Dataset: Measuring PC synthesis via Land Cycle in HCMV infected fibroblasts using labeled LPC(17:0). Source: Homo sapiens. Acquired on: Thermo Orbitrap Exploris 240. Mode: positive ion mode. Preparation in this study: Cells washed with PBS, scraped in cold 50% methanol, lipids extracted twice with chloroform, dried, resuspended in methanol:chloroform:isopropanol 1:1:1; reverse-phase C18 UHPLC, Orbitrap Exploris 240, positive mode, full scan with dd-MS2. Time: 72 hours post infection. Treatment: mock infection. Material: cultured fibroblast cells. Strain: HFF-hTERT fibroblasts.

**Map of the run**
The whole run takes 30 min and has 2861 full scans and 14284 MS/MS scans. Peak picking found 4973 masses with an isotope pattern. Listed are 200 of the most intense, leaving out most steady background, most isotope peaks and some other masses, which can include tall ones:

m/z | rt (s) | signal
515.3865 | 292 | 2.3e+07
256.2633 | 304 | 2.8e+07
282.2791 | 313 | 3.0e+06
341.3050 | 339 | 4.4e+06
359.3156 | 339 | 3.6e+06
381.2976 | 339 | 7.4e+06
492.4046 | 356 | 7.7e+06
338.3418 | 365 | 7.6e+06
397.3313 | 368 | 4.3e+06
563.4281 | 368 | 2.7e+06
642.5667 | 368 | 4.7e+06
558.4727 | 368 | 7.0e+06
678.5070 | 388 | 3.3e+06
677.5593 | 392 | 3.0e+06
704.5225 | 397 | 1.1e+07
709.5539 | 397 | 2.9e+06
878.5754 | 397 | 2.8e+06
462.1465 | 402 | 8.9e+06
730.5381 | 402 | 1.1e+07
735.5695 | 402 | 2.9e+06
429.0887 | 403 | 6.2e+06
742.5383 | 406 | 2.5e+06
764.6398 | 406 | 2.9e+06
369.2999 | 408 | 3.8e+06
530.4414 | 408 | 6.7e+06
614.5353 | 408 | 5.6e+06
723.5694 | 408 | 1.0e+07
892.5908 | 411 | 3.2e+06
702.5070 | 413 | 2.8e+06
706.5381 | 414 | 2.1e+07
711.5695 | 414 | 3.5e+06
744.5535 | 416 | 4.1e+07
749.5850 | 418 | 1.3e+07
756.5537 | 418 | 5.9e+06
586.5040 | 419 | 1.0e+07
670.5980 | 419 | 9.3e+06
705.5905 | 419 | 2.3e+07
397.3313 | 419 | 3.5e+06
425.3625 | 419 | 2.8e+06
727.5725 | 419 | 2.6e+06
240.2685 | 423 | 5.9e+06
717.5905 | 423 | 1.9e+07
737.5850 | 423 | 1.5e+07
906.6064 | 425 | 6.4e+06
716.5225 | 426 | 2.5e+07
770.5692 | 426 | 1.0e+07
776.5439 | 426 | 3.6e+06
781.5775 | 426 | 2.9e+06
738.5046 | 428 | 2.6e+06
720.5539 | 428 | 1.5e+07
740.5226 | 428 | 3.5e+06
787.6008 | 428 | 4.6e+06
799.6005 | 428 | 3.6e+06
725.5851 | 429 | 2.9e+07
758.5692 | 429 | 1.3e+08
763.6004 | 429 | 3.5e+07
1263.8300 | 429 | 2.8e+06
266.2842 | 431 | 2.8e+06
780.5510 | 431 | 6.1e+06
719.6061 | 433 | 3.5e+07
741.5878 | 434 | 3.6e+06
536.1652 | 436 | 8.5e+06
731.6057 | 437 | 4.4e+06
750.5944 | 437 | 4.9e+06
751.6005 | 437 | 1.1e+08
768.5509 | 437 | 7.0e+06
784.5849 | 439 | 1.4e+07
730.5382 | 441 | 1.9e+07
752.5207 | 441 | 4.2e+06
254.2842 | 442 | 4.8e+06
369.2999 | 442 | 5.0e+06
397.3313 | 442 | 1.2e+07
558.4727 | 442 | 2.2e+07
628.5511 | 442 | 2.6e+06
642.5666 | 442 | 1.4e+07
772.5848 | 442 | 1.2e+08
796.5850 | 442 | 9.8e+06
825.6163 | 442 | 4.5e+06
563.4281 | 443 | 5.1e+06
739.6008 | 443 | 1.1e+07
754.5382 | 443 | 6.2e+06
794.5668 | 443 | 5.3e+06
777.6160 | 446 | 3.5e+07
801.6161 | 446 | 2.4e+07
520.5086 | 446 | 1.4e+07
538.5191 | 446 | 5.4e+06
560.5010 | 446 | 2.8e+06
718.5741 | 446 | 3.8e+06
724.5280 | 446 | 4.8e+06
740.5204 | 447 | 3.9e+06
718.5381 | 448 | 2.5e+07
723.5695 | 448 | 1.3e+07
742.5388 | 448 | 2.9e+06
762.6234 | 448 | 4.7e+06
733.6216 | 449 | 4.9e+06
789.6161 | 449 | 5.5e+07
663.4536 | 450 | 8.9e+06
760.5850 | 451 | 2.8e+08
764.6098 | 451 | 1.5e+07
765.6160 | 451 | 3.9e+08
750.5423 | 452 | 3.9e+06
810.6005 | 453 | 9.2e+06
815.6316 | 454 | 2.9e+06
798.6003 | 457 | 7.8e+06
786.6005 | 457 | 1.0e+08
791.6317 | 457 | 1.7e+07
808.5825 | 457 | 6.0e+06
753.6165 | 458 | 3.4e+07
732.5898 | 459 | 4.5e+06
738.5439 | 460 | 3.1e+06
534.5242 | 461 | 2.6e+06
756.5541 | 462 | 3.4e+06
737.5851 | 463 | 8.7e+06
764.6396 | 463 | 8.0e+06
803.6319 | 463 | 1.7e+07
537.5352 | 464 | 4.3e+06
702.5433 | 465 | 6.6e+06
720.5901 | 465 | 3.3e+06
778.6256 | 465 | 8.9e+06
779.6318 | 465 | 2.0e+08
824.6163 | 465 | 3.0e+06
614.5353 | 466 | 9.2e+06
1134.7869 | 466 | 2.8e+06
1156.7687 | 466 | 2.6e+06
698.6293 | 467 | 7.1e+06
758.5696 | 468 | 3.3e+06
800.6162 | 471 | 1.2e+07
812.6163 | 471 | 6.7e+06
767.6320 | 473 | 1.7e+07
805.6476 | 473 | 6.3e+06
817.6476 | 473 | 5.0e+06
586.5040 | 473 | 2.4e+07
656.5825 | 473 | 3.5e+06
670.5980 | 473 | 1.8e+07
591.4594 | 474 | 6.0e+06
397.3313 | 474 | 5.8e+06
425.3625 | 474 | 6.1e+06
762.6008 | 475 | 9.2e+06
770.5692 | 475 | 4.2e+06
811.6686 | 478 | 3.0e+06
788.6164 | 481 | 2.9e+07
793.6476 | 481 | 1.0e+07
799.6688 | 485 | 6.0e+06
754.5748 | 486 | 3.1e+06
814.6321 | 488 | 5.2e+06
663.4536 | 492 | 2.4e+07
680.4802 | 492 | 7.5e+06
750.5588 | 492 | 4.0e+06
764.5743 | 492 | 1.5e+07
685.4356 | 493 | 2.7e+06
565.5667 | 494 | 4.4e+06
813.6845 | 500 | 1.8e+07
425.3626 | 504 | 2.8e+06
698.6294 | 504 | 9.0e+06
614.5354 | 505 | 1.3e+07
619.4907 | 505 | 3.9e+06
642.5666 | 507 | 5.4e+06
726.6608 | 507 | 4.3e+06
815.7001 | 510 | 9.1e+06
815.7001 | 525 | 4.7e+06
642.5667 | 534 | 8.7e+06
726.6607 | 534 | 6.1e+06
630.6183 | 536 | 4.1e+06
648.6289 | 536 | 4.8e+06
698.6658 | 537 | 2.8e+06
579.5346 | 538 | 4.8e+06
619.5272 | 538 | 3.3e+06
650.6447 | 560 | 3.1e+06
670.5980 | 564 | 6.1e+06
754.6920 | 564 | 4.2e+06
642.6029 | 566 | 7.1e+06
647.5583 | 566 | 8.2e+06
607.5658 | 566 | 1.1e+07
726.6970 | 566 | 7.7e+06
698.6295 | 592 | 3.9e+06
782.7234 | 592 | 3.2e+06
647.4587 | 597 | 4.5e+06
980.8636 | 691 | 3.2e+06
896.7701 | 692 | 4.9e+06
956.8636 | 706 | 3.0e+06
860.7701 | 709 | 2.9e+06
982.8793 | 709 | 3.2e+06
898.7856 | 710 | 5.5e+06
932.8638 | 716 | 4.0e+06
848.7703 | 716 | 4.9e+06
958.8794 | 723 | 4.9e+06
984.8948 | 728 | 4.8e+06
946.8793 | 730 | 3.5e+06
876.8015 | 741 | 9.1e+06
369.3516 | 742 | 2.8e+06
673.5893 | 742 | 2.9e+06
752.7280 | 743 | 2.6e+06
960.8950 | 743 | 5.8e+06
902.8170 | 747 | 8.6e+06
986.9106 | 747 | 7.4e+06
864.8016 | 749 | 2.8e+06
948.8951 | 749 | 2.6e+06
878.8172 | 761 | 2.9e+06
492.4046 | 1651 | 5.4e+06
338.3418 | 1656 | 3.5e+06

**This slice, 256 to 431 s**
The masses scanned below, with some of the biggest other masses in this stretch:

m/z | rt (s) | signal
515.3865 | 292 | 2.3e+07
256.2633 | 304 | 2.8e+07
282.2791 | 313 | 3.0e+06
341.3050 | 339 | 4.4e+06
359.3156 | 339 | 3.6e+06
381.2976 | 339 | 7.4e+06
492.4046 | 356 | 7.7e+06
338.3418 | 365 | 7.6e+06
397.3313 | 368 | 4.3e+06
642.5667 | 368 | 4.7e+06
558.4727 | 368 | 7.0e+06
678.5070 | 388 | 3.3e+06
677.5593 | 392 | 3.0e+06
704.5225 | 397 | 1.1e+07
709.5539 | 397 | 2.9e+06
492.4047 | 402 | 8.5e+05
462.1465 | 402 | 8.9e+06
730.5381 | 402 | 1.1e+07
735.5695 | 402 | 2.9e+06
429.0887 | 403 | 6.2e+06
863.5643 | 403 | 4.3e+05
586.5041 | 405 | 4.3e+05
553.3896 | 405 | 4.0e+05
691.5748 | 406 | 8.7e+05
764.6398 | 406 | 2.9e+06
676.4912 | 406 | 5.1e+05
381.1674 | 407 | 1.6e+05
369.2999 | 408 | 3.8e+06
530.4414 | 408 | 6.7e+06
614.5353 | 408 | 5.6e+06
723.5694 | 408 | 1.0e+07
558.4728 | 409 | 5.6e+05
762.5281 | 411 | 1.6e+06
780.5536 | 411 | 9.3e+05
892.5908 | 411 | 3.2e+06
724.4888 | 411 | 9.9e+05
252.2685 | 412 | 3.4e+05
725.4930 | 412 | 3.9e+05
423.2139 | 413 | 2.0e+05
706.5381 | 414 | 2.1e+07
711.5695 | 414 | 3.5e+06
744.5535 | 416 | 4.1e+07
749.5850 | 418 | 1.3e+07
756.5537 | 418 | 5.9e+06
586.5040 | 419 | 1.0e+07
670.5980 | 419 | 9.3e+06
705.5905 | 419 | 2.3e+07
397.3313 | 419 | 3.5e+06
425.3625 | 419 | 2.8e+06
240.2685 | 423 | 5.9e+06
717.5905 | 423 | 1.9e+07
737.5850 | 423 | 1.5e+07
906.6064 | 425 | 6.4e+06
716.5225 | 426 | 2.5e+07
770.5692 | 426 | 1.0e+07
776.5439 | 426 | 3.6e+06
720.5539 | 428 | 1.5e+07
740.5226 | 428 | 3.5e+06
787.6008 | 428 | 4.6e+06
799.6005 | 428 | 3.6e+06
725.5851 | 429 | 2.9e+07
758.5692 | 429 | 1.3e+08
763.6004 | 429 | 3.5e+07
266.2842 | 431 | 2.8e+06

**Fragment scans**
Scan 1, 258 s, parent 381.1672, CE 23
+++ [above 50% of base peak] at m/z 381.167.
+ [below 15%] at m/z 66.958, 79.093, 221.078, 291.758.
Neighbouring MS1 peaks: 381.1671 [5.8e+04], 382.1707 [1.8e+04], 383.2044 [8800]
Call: Tentative composition C21H26NaO5+. This ion alone may not settle the call.

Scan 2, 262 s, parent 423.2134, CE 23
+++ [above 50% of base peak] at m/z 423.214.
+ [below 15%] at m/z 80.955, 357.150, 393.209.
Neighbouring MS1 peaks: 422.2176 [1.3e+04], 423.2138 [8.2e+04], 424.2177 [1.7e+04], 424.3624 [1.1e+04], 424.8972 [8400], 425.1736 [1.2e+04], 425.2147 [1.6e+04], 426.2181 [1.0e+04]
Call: Tentative composition C24H32NaO5+. This ion alone may not settle the call.

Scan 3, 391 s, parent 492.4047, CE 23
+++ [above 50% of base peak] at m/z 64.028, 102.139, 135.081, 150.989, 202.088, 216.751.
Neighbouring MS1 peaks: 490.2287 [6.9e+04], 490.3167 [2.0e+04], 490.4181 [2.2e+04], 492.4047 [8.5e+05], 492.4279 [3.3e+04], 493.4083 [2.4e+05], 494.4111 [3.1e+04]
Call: Tentative composition C30H54NO4+. A better scan would help confirm this. Much of the strong signal is not assigned to this ion.

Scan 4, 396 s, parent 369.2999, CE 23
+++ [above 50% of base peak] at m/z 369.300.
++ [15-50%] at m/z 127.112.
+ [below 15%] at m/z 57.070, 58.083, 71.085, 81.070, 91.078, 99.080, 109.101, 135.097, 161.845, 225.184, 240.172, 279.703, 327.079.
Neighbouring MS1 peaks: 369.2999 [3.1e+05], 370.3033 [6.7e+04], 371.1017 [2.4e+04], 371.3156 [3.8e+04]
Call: The ion is C22H41O4+. (p = 1.00). Class: Fatty Acyls. Possibly formed in the source.
Annotated peaks:
369.300 C22H41O4+ (precursor)
225.184 C14H25O2+
127.112 C8H15O+
109.101 C8H13+
99.080 C6H11O+
81.070 C6H9+
71.085 C5H11+
57.070 C4H9+

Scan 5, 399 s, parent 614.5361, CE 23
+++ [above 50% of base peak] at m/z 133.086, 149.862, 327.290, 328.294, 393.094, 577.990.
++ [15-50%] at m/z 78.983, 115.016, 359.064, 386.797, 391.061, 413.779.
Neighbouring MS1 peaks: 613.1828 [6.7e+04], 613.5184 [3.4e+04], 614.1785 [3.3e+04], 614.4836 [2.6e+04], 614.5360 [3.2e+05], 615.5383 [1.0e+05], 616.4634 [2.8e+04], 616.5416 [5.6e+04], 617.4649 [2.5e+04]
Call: The ion is C36H72NO6+. A better scan would help confirm this. Much of the strong signal is not assigned to this ion.

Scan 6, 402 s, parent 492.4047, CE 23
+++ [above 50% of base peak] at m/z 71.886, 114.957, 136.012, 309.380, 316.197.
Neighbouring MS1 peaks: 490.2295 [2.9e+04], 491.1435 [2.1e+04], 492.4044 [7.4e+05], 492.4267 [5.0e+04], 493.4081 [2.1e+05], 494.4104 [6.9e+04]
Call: Tentative composition C30H54NO4+. A better scan would help confirm this. Much of the strong signal is not assigned to this ion.

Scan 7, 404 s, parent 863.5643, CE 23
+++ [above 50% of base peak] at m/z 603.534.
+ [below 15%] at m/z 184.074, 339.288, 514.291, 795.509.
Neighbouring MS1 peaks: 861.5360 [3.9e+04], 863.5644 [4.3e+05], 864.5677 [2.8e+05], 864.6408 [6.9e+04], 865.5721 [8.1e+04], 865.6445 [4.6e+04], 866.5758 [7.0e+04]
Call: Ion C45H84O13P+, likely [M+H]+ of C45H83O13P; structure open. (p = 0.93). Class: Glycerophospholipids.
Annotated peaks:
603.534 C39H71O4+
339.288 C21H39O3+

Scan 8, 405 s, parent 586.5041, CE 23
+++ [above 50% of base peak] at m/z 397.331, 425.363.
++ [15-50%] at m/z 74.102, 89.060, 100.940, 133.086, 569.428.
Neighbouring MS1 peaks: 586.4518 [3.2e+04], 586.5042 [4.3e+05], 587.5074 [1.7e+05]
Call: Tentative composition C34H68NO6+.
Annotated peaks:
425.363 C26H49O4+
397.331 C24H45O4+

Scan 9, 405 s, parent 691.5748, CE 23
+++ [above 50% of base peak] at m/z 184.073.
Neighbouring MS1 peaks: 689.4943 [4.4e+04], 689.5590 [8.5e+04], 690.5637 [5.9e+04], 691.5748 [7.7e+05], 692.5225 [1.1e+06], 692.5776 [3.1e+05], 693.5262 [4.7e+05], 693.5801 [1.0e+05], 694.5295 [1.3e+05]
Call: Ion C38H80N2O6P+, likely [M+H]+ of C38H79N2O6P; structure open. (p = 0.94). Class: Sphingolipids.
Annotated peaks:
184.073 C5H15NO4P+

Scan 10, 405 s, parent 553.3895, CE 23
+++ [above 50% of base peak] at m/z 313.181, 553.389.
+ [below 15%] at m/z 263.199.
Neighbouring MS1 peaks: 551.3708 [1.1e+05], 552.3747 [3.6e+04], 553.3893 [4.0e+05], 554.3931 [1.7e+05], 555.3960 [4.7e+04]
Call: Ion C30H58NaO5S+, likely [M+Na]+ of C30H58O5S; structure open. (p = 0.93). Class: Carboxylic acids and derivatives. This ion alone may not settle the call.
Annotated peaks:
553.389 C30H58NaO5S+ (precursor)
313.181 C15H30NaO3S+
263.199 C15H28NaO2+

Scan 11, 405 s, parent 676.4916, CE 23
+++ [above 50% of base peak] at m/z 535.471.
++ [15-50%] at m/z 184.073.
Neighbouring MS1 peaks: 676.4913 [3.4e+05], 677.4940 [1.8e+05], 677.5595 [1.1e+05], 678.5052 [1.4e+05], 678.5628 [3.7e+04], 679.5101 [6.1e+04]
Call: The ion is C36H71NO8P+. (p = 0.99). Class: Glycerophospholipids.
Annotated peaks:
535.471 C34H63O4+
184.073 C5H15NO4P+

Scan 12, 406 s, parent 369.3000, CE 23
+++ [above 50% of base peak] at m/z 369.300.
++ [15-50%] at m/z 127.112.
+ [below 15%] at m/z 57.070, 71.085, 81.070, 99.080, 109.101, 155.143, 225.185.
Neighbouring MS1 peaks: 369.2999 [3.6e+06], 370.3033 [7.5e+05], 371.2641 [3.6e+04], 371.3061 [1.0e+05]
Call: The ion is C22H41O4+. (p = 1.00). Class: Fatty Acyls. Possibly formed in the source.
Annotated peaks:
369.300 C22H41O4+ (precursor)
225.185 C14H25O2+
155.143 C10H19O+
127.112 C8H15O+
109.101 C8H13+
99.080 C6H11O+
81.070 C6H9+
71.085 C5H11+
57.070 C4H9+

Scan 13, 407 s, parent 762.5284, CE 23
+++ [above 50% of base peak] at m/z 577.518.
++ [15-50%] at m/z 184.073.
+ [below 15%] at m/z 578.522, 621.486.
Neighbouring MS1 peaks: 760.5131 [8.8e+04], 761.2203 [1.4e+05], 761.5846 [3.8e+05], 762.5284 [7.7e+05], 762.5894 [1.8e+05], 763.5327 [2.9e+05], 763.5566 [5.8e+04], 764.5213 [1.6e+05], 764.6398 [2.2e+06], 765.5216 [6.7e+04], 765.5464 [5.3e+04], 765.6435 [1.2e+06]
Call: Level 3: PS 34:1 | C40H76NO10P | [M+H]+.
Annotated peaks:
621.486 C34H70O7P+
577.518 C37H69O4+

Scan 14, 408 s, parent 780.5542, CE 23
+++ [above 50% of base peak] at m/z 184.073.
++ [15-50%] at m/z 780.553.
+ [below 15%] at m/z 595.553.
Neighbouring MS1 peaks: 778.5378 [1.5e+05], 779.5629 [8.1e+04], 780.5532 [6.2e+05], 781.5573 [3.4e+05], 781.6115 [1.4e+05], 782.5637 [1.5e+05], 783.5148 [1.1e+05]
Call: Fragments are those of a phosphatidylcholine. Mass fits PC 36:5, C44H78NO8P, as [M+H]+. Sum composition; the individual chains are not resolved.
Annotated peaks:
780.553 C44H79NO8P+ (precursor)
184.073 C5H15NO4P+

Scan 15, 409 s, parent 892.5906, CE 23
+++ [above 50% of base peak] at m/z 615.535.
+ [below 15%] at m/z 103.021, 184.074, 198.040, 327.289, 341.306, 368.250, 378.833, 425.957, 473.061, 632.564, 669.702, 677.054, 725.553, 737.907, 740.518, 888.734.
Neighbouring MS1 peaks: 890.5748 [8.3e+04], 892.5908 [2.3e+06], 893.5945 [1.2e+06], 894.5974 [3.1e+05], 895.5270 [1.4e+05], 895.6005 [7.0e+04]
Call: Fragments are those of a phosphatidylinositol. Mass fits PI 37:3, C46H83O13P, as [M+NH4]+.
Annotated peaks:
615.535 C40H71O4+
341.306 C21H41O3+
327.289 C20H39O3+
198.040 C8H8NO5+

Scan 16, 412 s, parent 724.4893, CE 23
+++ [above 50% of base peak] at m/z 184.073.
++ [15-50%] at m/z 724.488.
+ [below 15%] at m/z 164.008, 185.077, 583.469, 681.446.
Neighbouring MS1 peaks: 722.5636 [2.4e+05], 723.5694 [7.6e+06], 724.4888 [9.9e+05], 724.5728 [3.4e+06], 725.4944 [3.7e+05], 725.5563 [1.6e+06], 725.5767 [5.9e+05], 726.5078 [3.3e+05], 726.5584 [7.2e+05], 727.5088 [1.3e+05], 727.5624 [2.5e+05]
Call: The ion is C38H72NNaO8P+. (p = 0.96). Class: Glycerophospholipids.
Annotated peaks:
724.488 C38H72NNaO8P+ (precursor)
681.446 C36H67NaO8P+
583.469 C36H64NaO4+
164.008 C2H8NNaO4P+

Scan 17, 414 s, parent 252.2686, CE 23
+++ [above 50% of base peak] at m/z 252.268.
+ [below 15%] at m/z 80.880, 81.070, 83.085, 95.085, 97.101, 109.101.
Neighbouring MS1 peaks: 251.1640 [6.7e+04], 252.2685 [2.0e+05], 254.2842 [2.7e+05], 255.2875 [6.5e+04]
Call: The ion is C17H34N+. (p = 1.00).
Annotated peaks:
252.268 C17H34N+ (precursor)
109.101 C8H13+
97.101 C7H13+
95.085 C7H11+
83.085 C6H11+
81.070 C6H9+

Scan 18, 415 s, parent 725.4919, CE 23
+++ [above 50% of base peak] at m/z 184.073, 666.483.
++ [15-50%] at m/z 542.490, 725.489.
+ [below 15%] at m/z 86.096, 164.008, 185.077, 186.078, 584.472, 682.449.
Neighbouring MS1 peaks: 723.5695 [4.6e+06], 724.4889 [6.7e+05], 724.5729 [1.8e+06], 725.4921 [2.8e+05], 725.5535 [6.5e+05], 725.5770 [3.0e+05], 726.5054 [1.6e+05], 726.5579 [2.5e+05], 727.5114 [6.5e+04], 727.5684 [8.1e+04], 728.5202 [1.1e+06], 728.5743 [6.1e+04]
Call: The ion is C38H72NNaO8P+. (p = 0.94) Class: Glycerophospholipids. What was isolated is the M+1 isotope of that ion. The spectrum may be mixed.

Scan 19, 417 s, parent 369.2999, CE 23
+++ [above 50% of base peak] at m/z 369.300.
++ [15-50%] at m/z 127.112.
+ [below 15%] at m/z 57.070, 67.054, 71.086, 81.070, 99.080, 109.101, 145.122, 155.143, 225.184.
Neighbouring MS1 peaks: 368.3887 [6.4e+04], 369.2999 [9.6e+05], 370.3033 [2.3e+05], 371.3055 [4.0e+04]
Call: The ion is C22H41O4+. (p = 1.00). Class: Fatty Acyls. Possibly formed in the source.
Annotated peaks:
369.300 C22H41O4+ (precursor)
225.184 C14H25O2+
155.143 C10H19O+
145.122 C8H17O2+
127.112 C8H15O+
109.101 C8H13+
99.080 C6H11O+
81.070 C6H9+
71.086 C5H11+
67.054 C5H7+
57.070 C4H9+

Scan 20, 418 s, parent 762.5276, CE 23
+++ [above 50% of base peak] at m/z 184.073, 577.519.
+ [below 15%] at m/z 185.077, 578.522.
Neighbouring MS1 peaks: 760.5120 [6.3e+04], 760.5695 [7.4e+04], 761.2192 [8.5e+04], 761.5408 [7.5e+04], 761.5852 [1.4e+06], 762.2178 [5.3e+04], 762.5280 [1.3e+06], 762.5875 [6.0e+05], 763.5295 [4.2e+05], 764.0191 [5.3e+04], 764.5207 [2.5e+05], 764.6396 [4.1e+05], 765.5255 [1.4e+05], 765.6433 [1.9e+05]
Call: PS 34:1, C40H76NO10P, [M+H]+; phosphatidylserine by its class-specific fragments.
Annotated peaks:
577.519 C37H69O4+

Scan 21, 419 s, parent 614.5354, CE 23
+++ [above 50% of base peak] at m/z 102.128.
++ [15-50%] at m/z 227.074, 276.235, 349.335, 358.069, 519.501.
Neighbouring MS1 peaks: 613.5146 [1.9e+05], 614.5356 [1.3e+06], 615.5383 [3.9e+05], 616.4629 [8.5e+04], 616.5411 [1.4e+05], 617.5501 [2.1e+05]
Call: Tentative composition C36H72NO6+. A better scan would help confirm this.

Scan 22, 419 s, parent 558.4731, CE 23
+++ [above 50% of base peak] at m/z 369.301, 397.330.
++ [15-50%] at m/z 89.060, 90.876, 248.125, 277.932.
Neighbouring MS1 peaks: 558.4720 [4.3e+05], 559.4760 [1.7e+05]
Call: Tentative composition C32H64NO6+.
Annotated peaks:
397.330 C24H45O4+

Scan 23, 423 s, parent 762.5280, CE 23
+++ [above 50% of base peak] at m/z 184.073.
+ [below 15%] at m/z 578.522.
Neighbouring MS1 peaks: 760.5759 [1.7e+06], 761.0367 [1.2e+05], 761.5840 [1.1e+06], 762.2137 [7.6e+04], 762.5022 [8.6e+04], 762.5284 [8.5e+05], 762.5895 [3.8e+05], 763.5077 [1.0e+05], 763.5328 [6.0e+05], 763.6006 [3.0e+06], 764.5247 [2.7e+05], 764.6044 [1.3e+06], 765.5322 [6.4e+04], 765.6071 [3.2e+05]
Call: Ion C40H77NO10P+, likely [M+H]+ of C40H76NO10P; structure open. (p = 0.71). Class: Glycerophospholipids.
Annotated peaks:
184.073 C5H15NO4P+

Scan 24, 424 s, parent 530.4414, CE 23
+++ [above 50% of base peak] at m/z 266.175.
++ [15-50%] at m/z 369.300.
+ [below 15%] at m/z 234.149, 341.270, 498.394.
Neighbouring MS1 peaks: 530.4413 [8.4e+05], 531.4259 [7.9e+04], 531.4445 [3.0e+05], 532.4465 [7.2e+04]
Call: Tentative composition C30H60NO6+. (p = 0.73).
Annotated peaks:
369.300 C22H41O4+
266.175 C15H24NO3+
234.149 C14H20NO2+

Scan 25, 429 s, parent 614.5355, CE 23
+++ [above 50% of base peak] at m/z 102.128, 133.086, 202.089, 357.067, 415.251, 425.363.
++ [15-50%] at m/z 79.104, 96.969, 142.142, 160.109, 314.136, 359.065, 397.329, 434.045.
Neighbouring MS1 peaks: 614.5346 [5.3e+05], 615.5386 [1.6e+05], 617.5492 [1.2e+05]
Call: Tentative composition C36H72NO6+. Much of the strong signal is not assigned to this ion.

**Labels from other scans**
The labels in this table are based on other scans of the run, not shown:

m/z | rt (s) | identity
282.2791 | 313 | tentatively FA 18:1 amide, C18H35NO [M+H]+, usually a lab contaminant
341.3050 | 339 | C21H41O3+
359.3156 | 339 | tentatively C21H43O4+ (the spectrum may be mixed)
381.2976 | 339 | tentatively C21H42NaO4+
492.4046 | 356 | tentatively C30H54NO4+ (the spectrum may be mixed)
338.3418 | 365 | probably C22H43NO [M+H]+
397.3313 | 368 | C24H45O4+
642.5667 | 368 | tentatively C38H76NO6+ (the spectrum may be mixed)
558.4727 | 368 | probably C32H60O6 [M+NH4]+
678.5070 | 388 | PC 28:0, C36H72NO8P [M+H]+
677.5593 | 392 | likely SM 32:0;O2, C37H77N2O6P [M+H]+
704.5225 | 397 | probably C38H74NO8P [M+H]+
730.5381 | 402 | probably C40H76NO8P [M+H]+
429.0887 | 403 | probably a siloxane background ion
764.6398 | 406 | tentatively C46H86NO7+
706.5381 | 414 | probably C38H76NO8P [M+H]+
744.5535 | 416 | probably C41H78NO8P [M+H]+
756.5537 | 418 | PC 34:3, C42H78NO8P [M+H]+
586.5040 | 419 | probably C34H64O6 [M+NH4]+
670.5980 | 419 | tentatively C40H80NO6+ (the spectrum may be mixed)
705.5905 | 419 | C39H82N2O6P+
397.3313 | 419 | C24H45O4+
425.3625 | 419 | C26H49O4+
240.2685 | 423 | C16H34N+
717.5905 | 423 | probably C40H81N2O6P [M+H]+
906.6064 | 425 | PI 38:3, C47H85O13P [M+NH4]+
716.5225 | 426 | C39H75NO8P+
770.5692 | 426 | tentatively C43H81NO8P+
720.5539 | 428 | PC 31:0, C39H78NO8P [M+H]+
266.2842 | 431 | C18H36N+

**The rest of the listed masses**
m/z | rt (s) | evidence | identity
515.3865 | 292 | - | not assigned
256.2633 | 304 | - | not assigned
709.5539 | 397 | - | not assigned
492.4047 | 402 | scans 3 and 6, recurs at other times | tentatively C30H54NO4+ (the spectrum may be mixed) (perhaps background, or a peak's tail)
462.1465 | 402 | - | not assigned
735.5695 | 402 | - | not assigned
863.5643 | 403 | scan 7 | probably C45H83O13P [M+H]+
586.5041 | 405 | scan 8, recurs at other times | tentatively C34H68NO6+ (perhaps background, or a peak's tail)
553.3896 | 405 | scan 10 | probably C30H58O5S [M+Na]+
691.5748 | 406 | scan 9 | probably C38H79N2O6P [M+H]+
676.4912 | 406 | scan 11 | C36H71NO8P+
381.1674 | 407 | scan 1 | tentatively C21H26NaO5+
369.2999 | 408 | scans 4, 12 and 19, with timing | C22H41O4+, probably an in-source fragment of the molecule that gives 530.4414 (tentatively C30H60NO6+)
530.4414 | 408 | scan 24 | tentatively C30H60NO6+
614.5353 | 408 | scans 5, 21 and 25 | probably C36H72NO6+ (the spectrum may be mixed)
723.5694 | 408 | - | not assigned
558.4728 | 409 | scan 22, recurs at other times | tentatively C32H64NO6+ (perhaps background, or a peak's tail)
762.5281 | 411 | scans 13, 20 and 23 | PS 34:1, C40H76NO10P [M+H]+
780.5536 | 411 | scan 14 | PC 36:5, C44H78NO8P [M+H]+
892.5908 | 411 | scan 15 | PI 37:3, C46H83O13P [M+NH4]+
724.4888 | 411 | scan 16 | C38H72NNaO8P+
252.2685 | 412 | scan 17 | C17H34N+
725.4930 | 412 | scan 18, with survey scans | probably an isotope peak of 724.4888
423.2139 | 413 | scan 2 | tentatively C24H32NaO5+
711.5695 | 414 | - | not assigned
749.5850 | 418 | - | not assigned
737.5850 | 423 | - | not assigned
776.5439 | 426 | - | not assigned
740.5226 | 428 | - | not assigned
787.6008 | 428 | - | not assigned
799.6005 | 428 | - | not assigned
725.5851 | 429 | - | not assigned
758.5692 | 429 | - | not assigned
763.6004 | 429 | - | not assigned